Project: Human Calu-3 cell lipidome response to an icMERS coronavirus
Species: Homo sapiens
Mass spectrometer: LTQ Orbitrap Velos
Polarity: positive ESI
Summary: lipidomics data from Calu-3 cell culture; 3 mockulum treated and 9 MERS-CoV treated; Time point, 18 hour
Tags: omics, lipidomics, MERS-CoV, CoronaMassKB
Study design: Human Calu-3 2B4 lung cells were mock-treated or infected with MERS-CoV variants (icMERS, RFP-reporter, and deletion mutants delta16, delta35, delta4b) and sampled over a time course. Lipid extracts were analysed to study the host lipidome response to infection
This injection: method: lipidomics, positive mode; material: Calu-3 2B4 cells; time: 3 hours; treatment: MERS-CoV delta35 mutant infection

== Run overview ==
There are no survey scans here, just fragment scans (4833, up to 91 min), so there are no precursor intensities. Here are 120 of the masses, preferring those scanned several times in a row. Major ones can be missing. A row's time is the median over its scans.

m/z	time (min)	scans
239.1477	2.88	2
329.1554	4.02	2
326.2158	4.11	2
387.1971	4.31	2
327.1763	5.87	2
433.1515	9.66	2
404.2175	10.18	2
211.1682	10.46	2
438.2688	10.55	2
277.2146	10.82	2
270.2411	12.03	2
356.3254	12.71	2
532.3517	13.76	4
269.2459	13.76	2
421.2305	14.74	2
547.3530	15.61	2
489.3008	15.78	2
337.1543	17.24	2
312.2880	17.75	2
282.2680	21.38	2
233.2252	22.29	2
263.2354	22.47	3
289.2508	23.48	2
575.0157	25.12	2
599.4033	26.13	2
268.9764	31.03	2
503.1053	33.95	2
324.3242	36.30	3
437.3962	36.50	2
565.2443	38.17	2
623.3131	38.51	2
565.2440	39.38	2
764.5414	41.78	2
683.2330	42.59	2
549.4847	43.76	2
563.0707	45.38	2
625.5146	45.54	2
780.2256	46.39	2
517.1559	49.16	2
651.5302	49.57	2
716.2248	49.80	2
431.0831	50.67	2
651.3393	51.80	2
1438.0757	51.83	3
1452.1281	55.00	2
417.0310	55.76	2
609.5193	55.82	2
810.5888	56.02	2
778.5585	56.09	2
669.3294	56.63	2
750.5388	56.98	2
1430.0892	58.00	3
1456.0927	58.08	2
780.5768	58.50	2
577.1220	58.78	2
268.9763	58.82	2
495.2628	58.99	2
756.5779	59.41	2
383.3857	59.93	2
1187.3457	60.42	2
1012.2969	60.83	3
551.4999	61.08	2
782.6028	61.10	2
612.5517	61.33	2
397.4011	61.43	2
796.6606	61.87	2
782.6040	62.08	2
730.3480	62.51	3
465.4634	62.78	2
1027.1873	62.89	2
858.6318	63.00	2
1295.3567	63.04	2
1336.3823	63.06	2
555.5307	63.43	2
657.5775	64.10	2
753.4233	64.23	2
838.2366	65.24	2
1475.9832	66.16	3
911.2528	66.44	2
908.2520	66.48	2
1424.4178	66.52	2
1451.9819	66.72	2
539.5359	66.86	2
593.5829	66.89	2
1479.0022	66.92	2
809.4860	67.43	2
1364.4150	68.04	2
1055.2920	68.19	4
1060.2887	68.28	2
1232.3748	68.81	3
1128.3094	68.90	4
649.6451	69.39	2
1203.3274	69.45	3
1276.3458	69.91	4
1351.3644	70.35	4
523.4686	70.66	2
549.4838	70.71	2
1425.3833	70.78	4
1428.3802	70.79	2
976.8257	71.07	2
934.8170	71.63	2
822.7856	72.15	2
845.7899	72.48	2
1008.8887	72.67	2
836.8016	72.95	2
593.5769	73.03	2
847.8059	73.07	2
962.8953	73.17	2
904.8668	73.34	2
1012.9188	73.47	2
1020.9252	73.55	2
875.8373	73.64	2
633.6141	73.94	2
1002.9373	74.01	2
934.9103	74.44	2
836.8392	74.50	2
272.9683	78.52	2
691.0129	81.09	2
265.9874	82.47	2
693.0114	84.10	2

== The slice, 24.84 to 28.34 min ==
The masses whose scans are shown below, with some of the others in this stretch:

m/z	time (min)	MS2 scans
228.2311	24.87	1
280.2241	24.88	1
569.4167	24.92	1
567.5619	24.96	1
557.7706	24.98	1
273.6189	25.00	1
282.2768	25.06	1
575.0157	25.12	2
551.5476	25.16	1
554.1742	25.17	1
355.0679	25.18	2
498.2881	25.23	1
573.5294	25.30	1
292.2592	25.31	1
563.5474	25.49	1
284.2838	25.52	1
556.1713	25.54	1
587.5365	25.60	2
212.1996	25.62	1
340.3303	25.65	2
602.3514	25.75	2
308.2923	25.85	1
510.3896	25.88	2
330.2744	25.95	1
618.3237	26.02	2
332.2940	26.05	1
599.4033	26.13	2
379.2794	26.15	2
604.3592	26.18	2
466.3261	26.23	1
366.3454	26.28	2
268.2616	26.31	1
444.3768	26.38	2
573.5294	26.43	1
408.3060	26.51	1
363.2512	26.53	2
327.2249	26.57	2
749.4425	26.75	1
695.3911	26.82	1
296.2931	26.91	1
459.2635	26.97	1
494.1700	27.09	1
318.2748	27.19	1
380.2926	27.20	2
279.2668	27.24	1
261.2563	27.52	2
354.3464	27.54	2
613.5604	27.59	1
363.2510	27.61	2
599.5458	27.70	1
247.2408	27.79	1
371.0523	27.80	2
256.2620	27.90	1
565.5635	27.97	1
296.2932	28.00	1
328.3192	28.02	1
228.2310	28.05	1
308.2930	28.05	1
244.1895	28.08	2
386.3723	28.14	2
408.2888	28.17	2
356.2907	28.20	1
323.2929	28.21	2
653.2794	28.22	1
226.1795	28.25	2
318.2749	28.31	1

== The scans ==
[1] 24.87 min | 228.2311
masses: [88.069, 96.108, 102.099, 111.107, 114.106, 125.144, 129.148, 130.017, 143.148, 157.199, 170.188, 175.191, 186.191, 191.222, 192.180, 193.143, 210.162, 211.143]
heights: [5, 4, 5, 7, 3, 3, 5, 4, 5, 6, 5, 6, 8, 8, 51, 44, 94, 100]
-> Ion formula probably C14H30NO+. This scan alone may not settle the call. Much of the strong signal is not assigned to this ion.

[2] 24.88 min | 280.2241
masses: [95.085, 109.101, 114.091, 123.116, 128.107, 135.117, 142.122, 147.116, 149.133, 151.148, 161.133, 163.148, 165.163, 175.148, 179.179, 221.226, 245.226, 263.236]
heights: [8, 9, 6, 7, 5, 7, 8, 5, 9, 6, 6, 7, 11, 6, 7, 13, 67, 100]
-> Small ions: 142.122 C8H16NO+, 128.107 C7H14NO+, 114.091 C6H12NO+.

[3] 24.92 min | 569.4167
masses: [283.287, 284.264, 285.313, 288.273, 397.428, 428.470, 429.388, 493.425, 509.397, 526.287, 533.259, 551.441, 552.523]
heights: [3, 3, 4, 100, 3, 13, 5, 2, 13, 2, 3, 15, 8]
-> Ion formula probably C36H57O5+. Much of the strong signal is not assigned to this ion.

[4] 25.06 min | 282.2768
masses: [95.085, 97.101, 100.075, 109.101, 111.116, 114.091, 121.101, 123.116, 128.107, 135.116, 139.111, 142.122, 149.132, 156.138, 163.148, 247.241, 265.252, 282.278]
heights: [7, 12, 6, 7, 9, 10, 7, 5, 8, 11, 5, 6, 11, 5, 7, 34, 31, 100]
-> A weak lead: FA 18:1 amide, C18H35NO, [M+H]+. (p = 0.61).
Assigned peaks: 95.085: C7H11+; 97.101: C7H13+; 100.075: C5H10NO+; 109.101: C8H13+; 111.116: C8H15+; 114.091: C6H12NO+; 121.101: C9H13+; 123.116: C9H15+; 128.107: C7H14NO+; 135.116: C10H15+; 139.111: C9H15O+; 142.122: C8H16NO+; 149.132: C11H17+; 156.138: C9H18NO+; 247.241: C18H31+; 265.252: C18H33O+; 282.278: precursor

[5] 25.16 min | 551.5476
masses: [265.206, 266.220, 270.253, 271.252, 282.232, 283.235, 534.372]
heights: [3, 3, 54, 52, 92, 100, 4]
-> Composition C35H71N2O2+; not identified further. This scan alone may not settle the call.

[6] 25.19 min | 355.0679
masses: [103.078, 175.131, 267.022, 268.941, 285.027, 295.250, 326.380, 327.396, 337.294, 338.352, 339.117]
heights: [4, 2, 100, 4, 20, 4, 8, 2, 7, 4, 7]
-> Likely siloxane background ion. This scan alone may not settle the call. (p = 0.93)

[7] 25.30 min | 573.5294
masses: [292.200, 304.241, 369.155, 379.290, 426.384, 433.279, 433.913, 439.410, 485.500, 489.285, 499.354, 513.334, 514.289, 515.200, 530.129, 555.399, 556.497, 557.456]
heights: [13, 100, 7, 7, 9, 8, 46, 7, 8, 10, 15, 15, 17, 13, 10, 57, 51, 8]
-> Ion formula probably C35H70N2NaO2+. Another ion of the same compound would help confirm this.

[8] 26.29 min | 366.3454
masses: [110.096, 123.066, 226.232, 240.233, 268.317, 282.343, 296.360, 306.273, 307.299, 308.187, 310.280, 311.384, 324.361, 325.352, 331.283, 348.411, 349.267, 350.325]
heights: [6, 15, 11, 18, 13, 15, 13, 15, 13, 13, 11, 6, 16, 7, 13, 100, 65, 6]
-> Small ions: 123.066 C5H7N4+, 110.096 C7H12N+.

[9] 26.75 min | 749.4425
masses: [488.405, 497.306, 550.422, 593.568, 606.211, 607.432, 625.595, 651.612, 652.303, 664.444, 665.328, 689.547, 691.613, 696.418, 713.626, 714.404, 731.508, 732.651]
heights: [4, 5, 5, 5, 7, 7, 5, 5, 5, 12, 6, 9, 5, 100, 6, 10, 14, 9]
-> Ion formula probably C41H65O12+.

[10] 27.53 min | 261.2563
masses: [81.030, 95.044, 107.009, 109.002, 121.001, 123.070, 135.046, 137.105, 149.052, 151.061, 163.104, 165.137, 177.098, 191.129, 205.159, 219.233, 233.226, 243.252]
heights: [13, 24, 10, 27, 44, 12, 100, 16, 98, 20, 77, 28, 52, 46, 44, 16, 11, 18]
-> Composition C19H33+; not identified further. This scan alone may not settle the call. Much of the strong signal is not assigned to this ion.

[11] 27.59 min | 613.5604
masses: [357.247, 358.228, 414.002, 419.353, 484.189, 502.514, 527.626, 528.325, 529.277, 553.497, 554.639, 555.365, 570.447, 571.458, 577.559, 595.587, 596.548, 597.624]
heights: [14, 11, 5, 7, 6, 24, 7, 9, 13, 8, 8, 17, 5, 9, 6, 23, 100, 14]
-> Ion formula probably C38H74N2NaO2+. Another ion of the same compound would help confirm this. Much of the strong signal is not assigned to this ion.

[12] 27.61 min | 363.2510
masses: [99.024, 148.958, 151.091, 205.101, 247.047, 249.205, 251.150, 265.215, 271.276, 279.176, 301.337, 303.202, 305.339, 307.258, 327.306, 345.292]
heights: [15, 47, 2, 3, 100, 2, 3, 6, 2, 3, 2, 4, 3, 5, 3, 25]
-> Composition C22H35O4+; not identified further. This scan alone may not settle the call. Much of the strong signal is not assigned to this ion.

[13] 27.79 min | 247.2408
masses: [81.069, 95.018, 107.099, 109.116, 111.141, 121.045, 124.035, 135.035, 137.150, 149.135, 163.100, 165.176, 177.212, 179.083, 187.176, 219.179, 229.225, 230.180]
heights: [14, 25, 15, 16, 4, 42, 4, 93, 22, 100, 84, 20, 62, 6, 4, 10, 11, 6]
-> Composition C18H31+; not identified further. This scan alone may not settle the call. Much of the strong signal is not assigned to this ion.

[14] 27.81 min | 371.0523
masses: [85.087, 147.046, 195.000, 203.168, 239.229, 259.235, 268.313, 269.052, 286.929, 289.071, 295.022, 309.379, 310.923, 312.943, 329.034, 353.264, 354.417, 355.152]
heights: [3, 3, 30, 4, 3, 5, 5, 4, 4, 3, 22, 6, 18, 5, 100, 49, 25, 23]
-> Likely metal adduct ion. This scan alone may not settle the call. (p = 0.76)

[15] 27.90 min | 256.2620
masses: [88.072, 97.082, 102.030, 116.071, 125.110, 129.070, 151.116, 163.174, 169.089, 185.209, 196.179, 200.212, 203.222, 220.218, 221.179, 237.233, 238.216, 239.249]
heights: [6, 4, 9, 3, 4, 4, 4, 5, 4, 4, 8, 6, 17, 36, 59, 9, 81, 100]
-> Ion formula probably C16H34NO+. Much of the strong signal is not assigned to this ion.

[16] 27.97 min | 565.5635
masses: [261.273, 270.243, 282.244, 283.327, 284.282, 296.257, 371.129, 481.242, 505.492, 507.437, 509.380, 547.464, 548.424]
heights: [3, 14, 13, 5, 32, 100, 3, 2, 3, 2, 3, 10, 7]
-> Ion formula probably C36H73N2O2+. This scan alone may not settle the call. (p = 0.71).
Assigned peaks: 296.257: C18H34NO2+

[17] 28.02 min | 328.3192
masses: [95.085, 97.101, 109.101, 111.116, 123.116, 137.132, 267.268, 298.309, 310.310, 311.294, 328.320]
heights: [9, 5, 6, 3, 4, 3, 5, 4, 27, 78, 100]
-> Likely NAE 18:0, CCCCCCCCCCCCCCCCCC(=O)NCCO or a close isomer (C20H41NO2, [M+H]+). (p = 0.70). Class: Organonitrogen compounds.
Assigned peaks: 95.085: C7H11+; 97.101: C7H13+; 109.101: C8H13+; 123.116: C9H15+; 267.268: C18H35O+; 298.309: C19H40NO+; 310.310: C20H40NO+; 311.294: C20H39O2+; 328.320: precursor

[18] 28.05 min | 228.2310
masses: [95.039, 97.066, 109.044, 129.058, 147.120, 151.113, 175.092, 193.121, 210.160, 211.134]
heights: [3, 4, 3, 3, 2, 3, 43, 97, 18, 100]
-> Composition C14H30NO+; not identified further. This scan alone may not settle the call. Much of the strong signal is not assigned to this ion.

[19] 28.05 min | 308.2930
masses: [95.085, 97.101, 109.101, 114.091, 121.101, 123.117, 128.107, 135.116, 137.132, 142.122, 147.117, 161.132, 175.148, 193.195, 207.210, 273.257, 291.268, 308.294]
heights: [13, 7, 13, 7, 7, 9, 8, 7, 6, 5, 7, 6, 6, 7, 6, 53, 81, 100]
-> Likely the lipid FA 20:2 amide (C20H37NO, [M+H]+). (p = 0.88).
Assigned peaks: 95.085: C7H11+; 97.101: C7H13+; 109.101: C8H13+; 114.091: C6H12NO+; 121.101: C9H13+; 123.117: C9H15+; 128.107: C7H14NO+; 135.116: C10H15+; 137.132: C10H17+; 142.122: C8H16NO+; 147.117: C11H15+; 161.132: C12H17+; 193.195: C14H25+; 207.210: C15H27+; 273.257: C20H33+; 291.268: C20H35O+; 308.294: precursor

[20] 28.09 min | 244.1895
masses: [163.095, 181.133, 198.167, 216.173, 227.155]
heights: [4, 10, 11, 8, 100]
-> Composition C13H26NO3+; not identified further. This scan alone may not settle the call. Much of the strong signal is not assigned to this ion.

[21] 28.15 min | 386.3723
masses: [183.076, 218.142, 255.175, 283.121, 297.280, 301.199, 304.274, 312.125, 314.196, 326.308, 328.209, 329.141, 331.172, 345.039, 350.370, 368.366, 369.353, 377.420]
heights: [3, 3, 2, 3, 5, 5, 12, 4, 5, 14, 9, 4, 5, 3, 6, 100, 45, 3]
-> Composition C22H48N3O2+; not identified further. This scan alone may not settle the call.

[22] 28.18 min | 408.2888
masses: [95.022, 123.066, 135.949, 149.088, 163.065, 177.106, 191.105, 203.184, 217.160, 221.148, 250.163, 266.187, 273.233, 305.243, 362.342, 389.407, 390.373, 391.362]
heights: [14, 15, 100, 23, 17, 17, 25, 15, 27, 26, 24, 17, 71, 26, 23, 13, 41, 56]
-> Composition C24H42NO2S+; not identified further. This scan alone may not settle the call. Much of the strong signal is not assigned to this ion.

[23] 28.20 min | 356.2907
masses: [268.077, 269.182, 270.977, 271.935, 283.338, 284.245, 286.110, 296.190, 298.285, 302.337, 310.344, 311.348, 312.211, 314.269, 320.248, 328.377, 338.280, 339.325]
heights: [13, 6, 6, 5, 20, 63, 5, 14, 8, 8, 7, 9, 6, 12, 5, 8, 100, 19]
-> Composition C22H39NNaO+; not identified further. Another ion of the same compound would help confirm this.

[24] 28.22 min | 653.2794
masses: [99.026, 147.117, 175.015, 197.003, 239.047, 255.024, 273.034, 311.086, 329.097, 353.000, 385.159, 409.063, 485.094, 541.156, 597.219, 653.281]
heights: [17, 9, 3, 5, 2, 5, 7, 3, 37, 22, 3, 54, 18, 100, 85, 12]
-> Precursor loses C4H8 to 597.219. Small ions: 147.117 C11H15+. Formula candidates: C36H42N2NaO8+ 0.24.

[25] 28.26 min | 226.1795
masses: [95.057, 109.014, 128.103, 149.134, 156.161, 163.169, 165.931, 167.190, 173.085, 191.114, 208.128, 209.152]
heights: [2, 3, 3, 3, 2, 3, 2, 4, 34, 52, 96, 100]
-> Composition C13H24NO2+; not identified further. This scan alone may not settle the call. Much of the strong signal is not assigned to this ion.

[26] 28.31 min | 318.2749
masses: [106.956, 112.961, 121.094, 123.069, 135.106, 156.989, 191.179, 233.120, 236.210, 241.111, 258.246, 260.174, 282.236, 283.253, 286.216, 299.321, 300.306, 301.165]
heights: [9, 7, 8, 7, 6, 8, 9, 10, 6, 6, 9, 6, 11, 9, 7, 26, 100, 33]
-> Composition C19H37NNaO+; not identified further. Another ion of the same compound would help confirm this. Much of the strong signal is not assigned to this ion.

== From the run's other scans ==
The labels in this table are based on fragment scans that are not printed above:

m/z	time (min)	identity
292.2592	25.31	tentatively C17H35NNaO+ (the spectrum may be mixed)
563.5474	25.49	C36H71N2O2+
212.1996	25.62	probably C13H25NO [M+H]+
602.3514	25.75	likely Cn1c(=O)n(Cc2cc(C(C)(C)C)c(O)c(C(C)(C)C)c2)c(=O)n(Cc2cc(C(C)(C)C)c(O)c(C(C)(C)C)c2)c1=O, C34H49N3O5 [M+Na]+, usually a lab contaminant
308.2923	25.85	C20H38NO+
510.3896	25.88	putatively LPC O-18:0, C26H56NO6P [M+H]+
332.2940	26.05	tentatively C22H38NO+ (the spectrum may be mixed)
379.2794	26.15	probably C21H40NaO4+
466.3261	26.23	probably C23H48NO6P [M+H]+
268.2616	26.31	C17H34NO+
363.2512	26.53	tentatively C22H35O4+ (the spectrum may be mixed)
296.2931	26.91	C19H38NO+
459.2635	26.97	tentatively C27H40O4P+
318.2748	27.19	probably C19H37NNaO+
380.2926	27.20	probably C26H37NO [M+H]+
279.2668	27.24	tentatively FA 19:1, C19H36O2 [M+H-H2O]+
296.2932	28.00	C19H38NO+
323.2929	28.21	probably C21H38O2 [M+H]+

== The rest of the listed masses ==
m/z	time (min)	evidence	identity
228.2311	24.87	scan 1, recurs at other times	tentatively C14H30NO+ (the spectrum may be mixed) (perhaps background, or a peak's tail)
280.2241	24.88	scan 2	no label
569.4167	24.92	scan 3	tentatively C36H57O5+ (the spectrum may be mixed)
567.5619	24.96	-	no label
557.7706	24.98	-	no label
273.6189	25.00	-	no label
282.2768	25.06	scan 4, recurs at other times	tentatively FA 18:1 amide, C18H35NO [M+H]+, usually a lab contaminant (perhaps background, or a peak's tail)
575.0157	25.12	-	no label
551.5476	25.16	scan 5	probably C35H71N2O2+
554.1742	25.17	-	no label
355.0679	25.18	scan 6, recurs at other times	probably a siloxane background ion (perhaps background, or a peak's tail)
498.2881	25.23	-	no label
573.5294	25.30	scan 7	tentatively C35H70N2NaO2+
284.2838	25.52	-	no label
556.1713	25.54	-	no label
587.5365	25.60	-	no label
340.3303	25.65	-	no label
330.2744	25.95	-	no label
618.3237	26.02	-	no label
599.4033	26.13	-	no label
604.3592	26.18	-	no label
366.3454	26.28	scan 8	no label
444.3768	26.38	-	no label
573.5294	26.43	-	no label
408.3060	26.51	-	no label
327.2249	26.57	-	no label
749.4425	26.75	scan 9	tentatively C41H65O12+
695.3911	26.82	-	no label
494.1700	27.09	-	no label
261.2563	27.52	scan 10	probably C19H33+ (the spectrum may be mixed)
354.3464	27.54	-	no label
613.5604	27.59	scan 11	tentatively C38H74N2NaO2+ (the spectrum may be mixed)
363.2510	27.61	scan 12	probably C22H35O4+ (the spectrum may be mixed)
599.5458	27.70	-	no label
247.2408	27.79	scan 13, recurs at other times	probably C18H31+ (the spectrum may be mixed) (perhaps background, or a peak's tail)
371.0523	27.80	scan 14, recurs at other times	probably a metal adduct ion (perhaps background, or a peak's tail)
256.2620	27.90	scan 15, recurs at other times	tentatively C16H34NO+ (the spectrum may be mixed) (perhaps background, or a peak's tail)
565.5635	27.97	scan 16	tentatively C36H73N2O2+
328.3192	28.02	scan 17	likely NAE 18:0 or an isomer, C20H41NO2 [M+H]+
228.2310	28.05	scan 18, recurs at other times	probably C14H30NO+ (the spectrum may be mixed) (perhaps background, or a peak's tail)
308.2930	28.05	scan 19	likely FA 20:2 amide, C20H37NO [M+H]+
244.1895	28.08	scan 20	probably C13H26NO3+ (the spectrum may be mixed)
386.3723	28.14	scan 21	probably C22H48N3O2+
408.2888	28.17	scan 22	probably C24H42NO2S+ (the spectrum may be mixed)
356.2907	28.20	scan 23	probably C22H39NNaO+
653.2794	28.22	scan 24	no label
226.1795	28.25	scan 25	probably C13H24NO2+ (the spectrum may be mixed)
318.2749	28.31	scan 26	probably C19H37NNaO+ (the spectrum may be mixed)